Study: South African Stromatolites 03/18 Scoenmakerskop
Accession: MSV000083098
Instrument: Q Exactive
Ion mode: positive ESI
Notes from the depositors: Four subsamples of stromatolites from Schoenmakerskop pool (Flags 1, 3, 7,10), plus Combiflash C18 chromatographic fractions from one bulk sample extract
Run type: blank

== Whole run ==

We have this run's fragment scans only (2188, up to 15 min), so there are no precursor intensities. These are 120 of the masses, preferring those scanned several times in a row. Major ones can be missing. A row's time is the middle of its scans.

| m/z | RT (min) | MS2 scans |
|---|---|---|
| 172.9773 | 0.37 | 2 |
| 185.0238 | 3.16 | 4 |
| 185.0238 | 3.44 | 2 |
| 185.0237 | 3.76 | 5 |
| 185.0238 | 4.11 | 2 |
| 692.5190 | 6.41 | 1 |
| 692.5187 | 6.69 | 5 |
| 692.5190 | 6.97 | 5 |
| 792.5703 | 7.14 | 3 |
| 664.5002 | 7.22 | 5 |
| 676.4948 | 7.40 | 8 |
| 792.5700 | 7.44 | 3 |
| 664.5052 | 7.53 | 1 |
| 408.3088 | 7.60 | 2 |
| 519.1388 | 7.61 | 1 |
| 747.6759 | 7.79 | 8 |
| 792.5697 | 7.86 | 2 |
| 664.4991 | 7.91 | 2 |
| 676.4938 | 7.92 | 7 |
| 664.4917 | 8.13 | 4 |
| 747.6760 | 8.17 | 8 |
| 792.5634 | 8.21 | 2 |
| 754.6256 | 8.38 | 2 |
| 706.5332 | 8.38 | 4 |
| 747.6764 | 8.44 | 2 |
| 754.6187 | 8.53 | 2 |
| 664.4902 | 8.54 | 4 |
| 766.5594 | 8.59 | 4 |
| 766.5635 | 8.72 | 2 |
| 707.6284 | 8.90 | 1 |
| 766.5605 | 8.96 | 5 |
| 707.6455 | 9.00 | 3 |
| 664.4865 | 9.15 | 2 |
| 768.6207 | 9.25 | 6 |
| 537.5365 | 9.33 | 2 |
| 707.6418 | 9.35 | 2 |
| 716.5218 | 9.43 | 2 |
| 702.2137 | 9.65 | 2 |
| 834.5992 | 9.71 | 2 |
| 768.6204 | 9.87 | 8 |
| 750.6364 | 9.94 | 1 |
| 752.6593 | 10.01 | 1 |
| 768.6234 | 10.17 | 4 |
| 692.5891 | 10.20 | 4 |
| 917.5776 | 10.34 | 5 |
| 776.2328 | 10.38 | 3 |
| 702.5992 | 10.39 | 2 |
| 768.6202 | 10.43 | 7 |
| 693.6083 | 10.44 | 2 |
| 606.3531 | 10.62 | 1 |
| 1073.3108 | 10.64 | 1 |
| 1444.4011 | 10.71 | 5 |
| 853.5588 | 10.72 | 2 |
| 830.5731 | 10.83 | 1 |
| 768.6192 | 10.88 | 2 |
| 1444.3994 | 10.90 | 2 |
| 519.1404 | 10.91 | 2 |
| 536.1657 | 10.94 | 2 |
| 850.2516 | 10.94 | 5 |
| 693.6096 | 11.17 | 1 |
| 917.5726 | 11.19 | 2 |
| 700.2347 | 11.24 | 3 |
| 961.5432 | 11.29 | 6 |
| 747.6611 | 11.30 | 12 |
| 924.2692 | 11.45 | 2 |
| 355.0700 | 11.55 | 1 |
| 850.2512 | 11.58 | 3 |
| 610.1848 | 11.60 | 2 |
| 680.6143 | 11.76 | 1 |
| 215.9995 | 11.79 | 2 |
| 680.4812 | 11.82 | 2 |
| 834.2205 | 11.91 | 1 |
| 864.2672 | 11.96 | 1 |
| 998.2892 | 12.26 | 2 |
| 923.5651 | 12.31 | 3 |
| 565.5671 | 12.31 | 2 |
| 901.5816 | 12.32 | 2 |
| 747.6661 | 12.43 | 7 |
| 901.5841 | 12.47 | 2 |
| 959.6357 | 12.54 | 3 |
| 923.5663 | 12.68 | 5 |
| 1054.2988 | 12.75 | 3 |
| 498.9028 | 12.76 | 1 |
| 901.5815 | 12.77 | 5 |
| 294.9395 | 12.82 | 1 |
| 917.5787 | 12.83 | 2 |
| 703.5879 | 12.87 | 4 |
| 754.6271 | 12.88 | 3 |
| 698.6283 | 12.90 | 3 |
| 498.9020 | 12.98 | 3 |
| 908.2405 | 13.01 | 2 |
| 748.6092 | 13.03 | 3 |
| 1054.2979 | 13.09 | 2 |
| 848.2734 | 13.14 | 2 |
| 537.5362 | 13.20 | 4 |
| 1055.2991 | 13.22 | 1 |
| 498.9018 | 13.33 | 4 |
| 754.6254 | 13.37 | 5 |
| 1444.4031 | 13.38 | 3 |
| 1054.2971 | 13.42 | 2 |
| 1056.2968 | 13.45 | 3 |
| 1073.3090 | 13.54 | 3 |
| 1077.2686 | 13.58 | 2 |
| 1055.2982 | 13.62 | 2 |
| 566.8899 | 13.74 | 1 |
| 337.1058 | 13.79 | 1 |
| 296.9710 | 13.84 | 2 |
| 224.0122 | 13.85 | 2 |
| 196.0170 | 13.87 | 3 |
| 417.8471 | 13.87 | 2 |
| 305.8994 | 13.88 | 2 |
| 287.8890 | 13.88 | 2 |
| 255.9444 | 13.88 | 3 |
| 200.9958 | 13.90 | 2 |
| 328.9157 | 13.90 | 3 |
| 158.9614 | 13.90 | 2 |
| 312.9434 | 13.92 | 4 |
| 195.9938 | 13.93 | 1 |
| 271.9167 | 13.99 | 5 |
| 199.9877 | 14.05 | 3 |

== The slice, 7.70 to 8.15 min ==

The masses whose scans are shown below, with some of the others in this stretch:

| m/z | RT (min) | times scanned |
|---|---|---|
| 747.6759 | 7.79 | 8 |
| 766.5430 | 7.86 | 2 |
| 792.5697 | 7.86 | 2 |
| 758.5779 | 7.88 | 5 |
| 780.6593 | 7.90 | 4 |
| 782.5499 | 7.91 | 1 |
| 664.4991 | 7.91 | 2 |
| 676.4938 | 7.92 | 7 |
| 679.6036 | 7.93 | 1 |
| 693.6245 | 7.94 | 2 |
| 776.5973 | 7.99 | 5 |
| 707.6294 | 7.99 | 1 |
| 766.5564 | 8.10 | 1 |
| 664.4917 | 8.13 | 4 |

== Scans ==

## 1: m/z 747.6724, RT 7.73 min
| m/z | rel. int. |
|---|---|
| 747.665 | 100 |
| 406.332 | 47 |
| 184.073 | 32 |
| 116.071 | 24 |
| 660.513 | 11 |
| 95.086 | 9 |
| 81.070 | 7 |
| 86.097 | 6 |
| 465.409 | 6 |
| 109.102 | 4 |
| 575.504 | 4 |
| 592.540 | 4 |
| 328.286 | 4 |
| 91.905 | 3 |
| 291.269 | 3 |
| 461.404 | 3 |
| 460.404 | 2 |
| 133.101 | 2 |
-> Small ions: 116.071 C5H10NO2+, 109.102 C8H13+, 95.086 C7H11+, 86.097 C5H12N+, 81.070 C6H9+.

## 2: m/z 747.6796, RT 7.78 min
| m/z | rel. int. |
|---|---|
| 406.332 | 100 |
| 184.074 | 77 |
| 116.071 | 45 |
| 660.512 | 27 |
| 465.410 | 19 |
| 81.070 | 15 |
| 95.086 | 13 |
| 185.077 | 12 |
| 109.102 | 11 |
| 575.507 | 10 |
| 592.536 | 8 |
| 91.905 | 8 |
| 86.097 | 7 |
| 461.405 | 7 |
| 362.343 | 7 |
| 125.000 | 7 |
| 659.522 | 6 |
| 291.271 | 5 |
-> Small ions: 116.071 C5H10NO2+, 109.102 C8H13+, 95.086 C7H11+, 86.097 C5H12N+, 81.070 C6H9+.

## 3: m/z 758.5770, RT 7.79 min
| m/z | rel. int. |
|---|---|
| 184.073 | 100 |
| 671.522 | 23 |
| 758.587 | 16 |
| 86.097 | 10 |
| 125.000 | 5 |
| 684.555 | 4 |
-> [M+H]+ of PC 34:2, C42H80NO8P. (p = 0.97).
Fragment ions:
184.073 C5H15NO4P+
125.000 C2H6O4P+
86.097 C5H12N+

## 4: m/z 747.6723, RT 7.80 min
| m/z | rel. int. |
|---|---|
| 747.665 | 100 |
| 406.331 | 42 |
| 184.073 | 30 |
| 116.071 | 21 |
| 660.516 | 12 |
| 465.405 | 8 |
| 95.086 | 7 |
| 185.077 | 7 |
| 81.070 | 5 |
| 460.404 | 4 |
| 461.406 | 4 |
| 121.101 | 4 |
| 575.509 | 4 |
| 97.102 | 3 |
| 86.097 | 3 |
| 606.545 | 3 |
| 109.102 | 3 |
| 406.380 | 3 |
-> Small ions: 121.101 C9H13+, 116.071 C5H10NO2+, 109.102 C8H13+, 97.102 C7H13+, 95.086 C7H11+, 86.097 C5H12N+, 81.070 C6H9+.

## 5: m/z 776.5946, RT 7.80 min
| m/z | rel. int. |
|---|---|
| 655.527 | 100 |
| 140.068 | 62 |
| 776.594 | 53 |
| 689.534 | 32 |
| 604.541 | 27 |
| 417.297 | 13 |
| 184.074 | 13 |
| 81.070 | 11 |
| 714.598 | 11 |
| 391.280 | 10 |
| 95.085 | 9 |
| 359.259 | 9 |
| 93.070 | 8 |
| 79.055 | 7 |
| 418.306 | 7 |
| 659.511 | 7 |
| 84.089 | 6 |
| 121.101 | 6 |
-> Small ions: 95.085 C7H11+, 93.070 C7H9+, 81.070 C6H9+, 79.055 C6H7+.

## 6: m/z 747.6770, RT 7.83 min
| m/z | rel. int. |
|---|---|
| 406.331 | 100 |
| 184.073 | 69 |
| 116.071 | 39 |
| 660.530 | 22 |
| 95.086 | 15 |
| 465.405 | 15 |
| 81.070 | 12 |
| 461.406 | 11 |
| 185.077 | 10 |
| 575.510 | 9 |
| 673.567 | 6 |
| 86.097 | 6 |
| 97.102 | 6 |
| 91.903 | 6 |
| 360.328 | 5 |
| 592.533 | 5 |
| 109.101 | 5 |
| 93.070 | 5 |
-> Small ions: 116.071 C5H10NO2+, 109.101 C8H13+, 97.102 C7H13+, 95.086 C7H11+, 86.097 C5H12N+, 81.070 C6H9+.

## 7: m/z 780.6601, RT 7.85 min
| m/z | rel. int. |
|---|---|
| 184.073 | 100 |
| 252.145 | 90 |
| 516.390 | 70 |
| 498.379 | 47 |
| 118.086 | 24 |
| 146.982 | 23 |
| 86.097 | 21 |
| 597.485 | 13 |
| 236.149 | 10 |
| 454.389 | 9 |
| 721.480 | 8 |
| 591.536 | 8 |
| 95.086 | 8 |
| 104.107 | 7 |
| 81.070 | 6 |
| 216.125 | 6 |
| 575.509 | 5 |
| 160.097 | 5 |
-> Small ions: 118.086 C5H12NO2+, 104.107 C5H14NO+, 95.086 C7H11+, 86.097 C5H12N+, 81.070 C6H9+.

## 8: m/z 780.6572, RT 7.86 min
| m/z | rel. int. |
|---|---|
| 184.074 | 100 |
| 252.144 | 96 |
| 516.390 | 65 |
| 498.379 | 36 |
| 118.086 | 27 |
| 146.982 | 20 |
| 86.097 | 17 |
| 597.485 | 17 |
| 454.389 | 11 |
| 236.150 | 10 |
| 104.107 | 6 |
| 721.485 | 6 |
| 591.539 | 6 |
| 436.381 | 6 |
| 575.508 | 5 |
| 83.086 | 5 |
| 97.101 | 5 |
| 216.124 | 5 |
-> Small ions: 118.086 C5H12NO2+, 104.107 C5H14NO+, 97.101 C7H13+, 86.097 C5H12N+, 83.086 C6H11+.

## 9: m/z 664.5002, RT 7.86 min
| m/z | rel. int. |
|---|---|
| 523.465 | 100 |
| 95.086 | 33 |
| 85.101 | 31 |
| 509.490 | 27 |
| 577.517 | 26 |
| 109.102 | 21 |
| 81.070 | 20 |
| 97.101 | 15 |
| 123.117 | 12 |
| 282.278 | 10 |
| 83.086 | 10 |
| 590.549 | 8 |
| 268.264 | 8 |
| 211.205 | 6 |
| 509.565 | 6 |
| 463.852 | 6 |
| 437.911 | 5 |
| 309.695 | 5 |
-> Small ions: 123.117 C9H15+, 109.102 C8H13+, 97.101 C7H13+, 95.086 C7H11+, 85.101 C6H13+, 83.086 C6H11+, 81.070 C6H9+.

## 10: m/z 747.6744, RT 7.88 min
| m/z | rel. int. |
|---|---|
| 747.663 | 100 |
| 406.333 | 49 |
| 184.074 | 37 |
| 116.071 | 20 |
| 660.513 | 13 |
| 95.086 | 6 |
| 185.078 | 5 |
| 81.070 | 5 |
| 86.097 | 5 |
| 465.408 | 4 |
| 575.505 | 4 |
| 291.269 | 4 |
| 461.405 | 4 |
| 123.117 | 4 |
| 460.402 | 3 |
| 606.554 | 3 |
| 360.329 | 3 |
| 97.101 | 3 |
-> Small ions: 123.117 C9H15+, 116.071 C5H10NO2+, 97.101 C7H13+, 95.086 C7H11+, 86.097 C5H12N+, 81.070 C6H9+.

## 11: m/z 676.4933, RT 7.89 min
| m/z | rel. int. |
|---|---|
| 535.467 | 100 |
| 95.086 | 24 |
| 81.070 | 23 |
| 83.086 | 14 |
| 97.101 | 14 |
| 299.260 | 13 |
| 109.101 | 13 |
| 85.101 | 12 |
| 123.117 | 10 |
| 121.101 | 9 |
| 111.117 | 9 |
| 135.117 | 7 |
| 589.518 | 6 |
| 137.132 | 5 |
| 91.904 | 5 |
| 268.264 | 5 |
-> Lipid: PE 31:1 (C36H70NO8P, [M+H]+). Only the total of carbons and double bonds is known.
Fragment ions:
299.260 C18H35O3+
268.264 C17H34NO+
137.132 C10H17+
135.117 C10H15+
123.117 C9H15+
121.101 C9H13+
111.117 C8H15+
109.101 C8H13+
97.101 C7H13+
95.086 C7H11+
85.101 C6H13+
83.086 C6H11+
81.070 C6H9+

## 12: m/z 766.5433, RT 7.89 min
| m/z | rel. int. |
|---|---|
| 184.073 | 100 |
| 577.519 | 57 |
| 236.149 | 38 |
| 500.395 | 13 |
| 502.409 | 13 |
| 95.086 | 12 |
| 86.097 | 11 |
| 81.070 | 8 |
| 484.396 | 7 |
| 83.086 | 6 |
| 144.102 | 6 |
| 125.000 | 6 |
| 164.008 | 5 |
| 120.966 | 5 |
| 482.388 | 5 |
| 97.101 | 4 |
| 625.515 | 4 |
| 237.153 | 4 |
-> Best ion formula, uncertain: C43H77NO8P+. (p = 0.56).
Fragment ions:
577.519 C37H69O4+
236.149 C10H22NO5+
184.073 C5H15NO4P+
144.102 C7H14NO2+
125.000 C2H6O4P+
97.101 C7H13+
95.086 C7H11+
86.097 C5H12N+
83.086 C6H11+
81.070 C6H9+

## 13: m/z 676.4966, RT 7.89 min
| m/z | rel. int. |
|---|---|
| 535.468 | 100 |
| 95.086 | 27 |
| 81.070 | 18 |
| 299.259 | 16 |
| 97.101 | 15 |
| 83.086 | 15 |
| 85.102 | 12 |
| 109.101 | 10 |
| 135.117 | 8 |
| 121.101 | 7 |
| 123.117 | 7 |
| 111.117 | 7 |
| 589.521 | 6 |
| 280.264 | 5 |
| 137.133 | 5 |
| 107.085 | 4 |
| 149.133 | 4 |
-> The ion is C36H71NO8P+. (p = 1.00). Likely class: Glycerophospholipids.
Fragment ions:
299.259 C18H35O3+
280.264 C18H34NO+
149.133 C11H17+
137.133 C10H17+
135.117 C10H15+
123.117 C9H15+
121.101 C9H13+
111.117 C8H15+
109.101 C8H13+
107.085 C8H11+
97.101 C7H13+
95.086 C7H11+
85.102 C6H13+
83.086 C6H11+
81.070 C6H9+

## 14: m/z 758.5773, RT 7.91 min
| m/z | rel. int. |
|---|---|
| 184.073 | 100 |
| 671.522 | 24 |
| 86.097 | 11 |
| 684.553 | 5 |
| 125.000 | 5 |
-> [M+H]+ of PC 34:2, C42H80NO8P. (p = 0.97).
Fragment ions:
184.073 C5H15NO4P+
125.000 C2H6O4P+
86.097 C5H12N+

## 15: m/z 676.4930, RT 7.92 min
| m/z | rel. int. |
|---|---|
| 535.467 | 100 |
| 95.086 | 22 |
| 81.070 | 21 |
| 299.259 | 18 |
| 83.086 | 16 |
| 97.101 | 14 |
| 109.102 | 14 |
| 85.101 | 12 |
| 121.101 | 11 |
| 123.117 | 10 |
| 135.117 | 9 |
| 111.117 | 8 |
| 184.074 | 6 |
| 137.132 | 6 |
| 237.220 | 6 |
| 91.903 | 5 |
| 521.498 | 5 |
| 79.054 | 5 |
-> The ion is C36H71NO8P+. (p = 1.00).
Fragment ions:
299.259 C18H35O3+
237.220 C16H29O+
184.074 C5H15NO4P+
137.132 C10H17+
135.117 C10H15+
123.117 C9H15+
121.101 C9H13+
111.117 C8H15+
109.102 C8H13+
97.101 C7H13+
95.086 C7H11+
85.101 C6H13+
83.086 C6H11+
81.070 C6H9+
79.054 C6H7+

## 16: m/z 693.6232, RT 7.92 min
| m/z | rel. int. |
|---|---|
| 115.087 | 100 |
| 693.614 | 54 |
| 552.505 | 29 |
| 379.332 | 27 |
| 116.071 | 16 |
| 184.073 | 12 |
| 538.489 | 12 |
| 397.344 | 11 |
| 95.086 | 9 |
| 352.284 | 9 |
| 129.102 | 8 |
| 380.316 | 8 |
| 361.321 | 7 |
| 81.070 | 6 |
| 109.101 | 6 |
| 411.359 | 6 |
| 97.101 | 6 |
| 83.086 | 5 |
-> Small ions: 116.071 C5H10NO2+, 115.087 C5H11N2O+, 109.101 C8H13+, 97.101 C7H13+, 95.086 C7H11+, 83.086 C6H11+, 81.070 C6H9+.

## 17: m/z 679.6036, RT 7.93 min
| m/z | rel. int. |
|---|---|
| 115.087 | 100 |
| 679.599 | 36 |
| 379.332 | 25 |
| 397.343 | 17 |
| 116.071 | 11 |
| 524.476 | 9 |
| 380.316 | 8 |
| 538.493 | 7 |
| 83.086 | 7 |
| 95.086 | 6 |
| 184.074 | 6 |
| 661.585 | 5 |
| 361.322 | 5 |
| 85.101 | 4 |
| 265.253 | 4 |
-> Likely formula C41H78N2O5 ([M+H]+, ion C41H79N2O5+). (p = 0.96). Likely class: Carboxylic acids and derivatives.
Fragment ions:
679.599 C41H79N2O5+ (precursor)
661.585 C41H77N2O4+ (H2O lost)
397.343 C23H45N2O3+
380.316 C23H42NO3+
379.332 C23H43N2O2+
361.322 C23H41N2O+
265.253 C18H33O+
116.071 C5H10NO2+
115.087 C5H11N2O+
95.086 C7H11+
85.101 C6H13+
83.086 C6H11+
Ranked candidates for C41H78N2O5 [M+H]+:
CCCCCCCCC=CCCCCCCCC(=O)OC(CCCCCCCCCCCCCCC)CC(=O)NC(CCCN)C(=O)O (in silico), p=10%
CCCCCCCCC=CCCCCCCCC(=O)OC(CCCCCCCCC)CCCCCCCC(=O)NC(CCCN)C(=O)O, p=10%
other, p=80%

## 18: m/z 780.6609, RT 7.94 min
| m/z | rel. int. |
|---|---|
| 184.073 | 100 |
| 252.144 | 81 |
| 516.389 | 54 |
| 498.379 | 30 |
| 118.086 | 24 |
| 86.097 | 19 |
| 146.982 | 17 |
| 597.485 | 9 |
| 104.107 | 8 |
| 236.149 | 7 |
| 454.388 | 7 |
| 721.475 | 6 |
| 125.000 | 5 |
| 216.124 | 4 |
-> Small ions: 118.086 C5H12NO2+, 104.107 C5H14NO+, 86.097 C5H12N+.

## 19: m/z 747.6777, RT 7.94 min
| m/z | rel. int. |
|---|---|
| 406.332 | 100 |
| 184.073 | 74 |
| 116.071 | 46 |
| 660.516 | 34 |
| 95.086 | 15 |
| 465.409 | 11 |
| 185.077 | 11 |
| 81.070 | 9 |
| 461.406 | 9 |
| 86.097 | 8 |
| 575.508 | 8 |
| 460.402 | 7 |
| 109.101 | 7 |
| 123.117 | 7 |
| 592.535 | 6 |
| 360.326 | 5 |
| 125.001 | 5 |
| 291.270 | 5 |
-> Small ions: 123.117 C9H15+, 116.071 C5H10NO2+, 109.101 C8H13+, 95.086 C7H11+, 86.097 C5H12N+, 81.070 C6H9+.

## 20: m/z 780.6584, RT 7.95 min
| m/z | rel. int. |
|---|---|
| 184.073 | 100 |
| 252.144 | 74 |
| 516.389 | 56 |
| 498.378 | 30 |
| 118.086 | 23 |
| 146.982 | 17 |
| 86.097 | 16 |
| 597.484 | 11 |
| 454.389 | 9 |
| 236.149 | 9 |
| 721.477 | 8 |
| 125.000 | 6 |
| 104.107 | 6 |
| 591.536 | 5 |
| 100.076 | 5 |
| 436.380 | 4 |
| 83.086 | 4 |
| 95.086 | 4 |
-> Small ions: 118.086 C5H12NO2+, 104.107 C5H14NO+, 86.097 C5H12N+.

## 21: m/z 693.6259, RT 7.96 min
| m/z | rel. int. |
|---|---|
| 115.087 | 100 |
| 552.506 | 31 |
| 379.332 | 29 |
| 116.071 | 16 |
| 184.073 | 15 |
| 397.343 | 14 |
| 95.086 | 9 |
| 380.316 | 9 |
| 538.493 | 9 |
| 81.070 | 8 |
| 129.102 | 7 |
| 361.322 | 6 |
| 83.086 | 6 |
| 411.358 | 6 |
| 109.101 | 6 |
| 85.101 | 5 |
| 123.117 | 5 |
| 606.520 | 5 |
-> Small ions: 116.071 C5H10NO2+, 115.087 C5H11N2O+, 109.101 C8H13+, 95.086 C7H11+, 85.101 C6H13+, 83.086 C6H11+, 81.070 C6H9+.

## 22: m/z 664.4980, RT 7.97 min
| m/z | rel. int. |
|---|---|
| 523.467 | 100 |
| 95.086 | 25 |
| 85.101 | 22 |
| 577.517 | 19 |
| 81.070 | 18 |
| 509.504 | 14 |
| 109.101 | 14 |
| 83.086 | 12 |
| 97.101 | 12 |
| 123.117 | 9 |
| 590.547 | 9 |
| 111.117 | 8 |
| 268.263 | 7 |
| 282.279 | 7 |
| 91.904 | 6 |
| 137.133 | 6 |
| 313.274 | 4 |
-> The ion is C35H71NO8P+. (p = 1.00).
Fragment ions:
313.274 C19H37O3+
282.279 C18H36NO+
268.263 C17H34NO+
137.133 C10H17+
123.117 C9H15+
111.117 C8H15+
109.101 C8H13+
97.101 C7H13+
95.086 C7H11+
85.101 C6H13+
83.086 C6H11+
81.070 C6H9+

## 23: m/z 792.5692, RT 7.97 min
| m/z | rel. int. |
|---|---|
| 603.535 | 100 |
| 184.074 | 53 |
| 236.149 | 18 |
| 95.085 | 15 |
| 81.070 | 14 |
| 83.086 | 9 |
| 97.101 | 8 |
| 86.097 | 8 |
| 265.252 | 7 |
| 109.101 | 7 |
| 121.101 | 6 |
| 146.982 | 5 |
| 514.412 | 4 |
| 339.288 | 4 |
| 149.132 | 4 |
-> The ion is C42H83NO10P+. (p = 0.99).
Fragment ions:
603.535 C39H71O4+
514.412 C29H56NO6+
339.288 C21H39O3+
265.252 C18H33O+
236.149 C10H22NO5+
184.074 C5H15NO4P+
149.132 C11H17+
121.101 C9H13+
109.101 C8H13+
97.101 C7H13+
95.085 C7H11+
83.086 C6H11+
81.070 C6H9+

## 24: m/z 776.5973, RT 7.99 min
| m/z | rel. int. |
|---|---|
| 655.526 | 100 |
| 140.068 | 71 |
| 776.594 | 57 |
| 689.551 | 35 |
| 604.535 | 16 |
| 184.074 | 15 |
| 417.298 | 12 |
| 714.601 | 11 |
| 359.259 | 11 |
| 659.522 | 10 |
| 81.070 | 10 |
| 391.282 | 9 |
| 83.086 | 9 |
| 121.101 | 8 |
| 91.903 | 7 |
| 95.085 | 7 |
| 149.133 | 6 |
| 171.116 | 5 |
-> Small ions: 149.133 C11H17+, 121.101 C9H13+, 95.085 C7H11+, 83.086 C6H11+, 81.070 C6H9+.

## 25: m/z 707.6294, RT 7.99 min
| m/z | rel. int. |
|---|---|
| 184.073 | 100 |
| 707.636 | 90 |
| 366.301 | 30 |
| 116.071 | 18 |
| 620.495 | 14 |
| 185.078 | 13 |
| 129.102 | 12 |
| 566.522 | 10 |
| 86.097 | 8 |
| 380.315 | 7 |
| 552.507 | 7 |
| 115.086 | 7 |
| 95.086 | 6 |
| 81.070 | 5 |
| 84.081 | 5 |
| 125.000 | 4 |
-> Small ions: 116.071 C5H10NO2+, 115.086 C5H11N2O+, 95.086 C7H11+, 86.097 C5H12N+, 81.070 C6H9+.

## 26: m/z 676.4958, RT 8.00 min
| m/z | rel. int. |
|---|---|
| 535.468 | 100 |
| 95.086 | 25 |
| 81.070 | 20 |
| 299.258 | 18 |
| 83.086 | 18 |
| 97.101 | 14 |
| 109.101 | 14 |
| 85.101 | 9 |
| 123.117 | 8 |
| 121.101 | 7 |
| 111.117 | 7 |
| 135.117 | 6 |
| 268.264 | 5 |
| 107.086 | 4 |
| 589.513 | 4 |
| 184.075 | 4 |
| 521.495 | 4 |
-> The ion is C36H71NO8P+. (p = 1.00).
Fragment ions:
521.495 C34H65O3+
299.258 C18H35O3+
268.264 C17H34NO+
135.117 C10H15+
123.117 C9H15+
121.101 C9H13+
111.117 C8H15+
109.101 C8H13+
107.086 C8H11+
97.101 C7H13+
95.086 C7H11+
85.101 C6H13+
83.086 C6H11+
81.070 C6H9+

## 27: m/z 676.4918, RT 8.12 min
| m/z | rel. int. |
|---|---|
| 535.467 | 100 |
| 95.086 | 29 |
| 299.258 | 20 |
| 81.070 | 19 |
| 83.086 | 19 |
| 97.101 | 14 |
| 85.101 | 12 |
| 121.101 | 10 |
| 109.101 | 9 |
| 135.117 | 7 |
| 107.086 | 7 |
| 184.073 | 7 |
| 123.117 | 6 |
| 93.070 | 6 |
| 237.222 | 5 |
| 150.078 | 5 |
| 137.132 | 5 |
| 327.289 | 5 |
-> The ion is C36H71NO8P+. (p = 1.00).
Fragment ions:
327.289 C20H39O3+
299.258 C18H35O3+
237.222 C16H29O+
184.073 C5H15NO4P+
137.132 C10H17+
135.117 C10H15+
123.117 C9H15+
121.101 C9H13+
109.101 C8H13+
107.086 C8H11+
97.101 C7H13+
95.086 C7H11+
93.070 C7H9+
85.101 C6H13+
83.086 C6H11+
81.070 C6H9+

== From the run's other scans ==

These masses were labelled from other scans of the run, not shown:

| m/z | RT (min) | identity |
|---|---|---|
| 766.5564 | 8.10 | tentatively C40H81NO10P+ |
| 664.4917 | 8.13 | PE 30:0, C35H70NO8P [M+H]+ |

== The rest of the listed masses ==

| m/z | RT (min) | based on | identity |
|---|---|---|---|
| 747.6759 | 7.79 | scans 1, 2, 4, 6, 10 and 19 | unknown |
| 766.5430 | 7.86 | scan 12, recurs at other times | tentatively C43H77NO8P+ (perhaps background, or a peak's tail) |
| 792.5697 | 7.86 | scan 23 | C42H83NO10P+ |
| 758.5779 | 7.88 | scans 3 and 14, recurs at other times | PC 34:2, C42H80NO8P [M+H]+ (perhaps background, or a peak's tail) |
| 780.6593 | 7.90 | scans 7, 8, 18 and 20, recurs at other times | unknown (perhaps background, or a peak's tail) |
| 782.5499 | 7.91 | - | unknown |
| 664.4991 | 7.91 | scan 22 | C35H71NO8P+ |
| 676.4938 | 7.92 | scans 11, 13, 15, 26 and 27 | PE 31:1, C36H70NO8P [M+H]+ |
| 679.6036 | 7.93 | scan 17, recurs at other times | probably C41H78N2O5 [M+H]+ (perhaps background, or a peak's tail) |
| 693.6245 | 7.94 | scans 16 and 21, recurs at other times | unknown (perhaps background, or a peak's tail) |
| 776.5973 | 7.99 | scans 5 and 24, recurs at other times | unknown (perhaps background, or a peak's tail) |
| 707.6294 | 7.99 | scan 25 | unknown |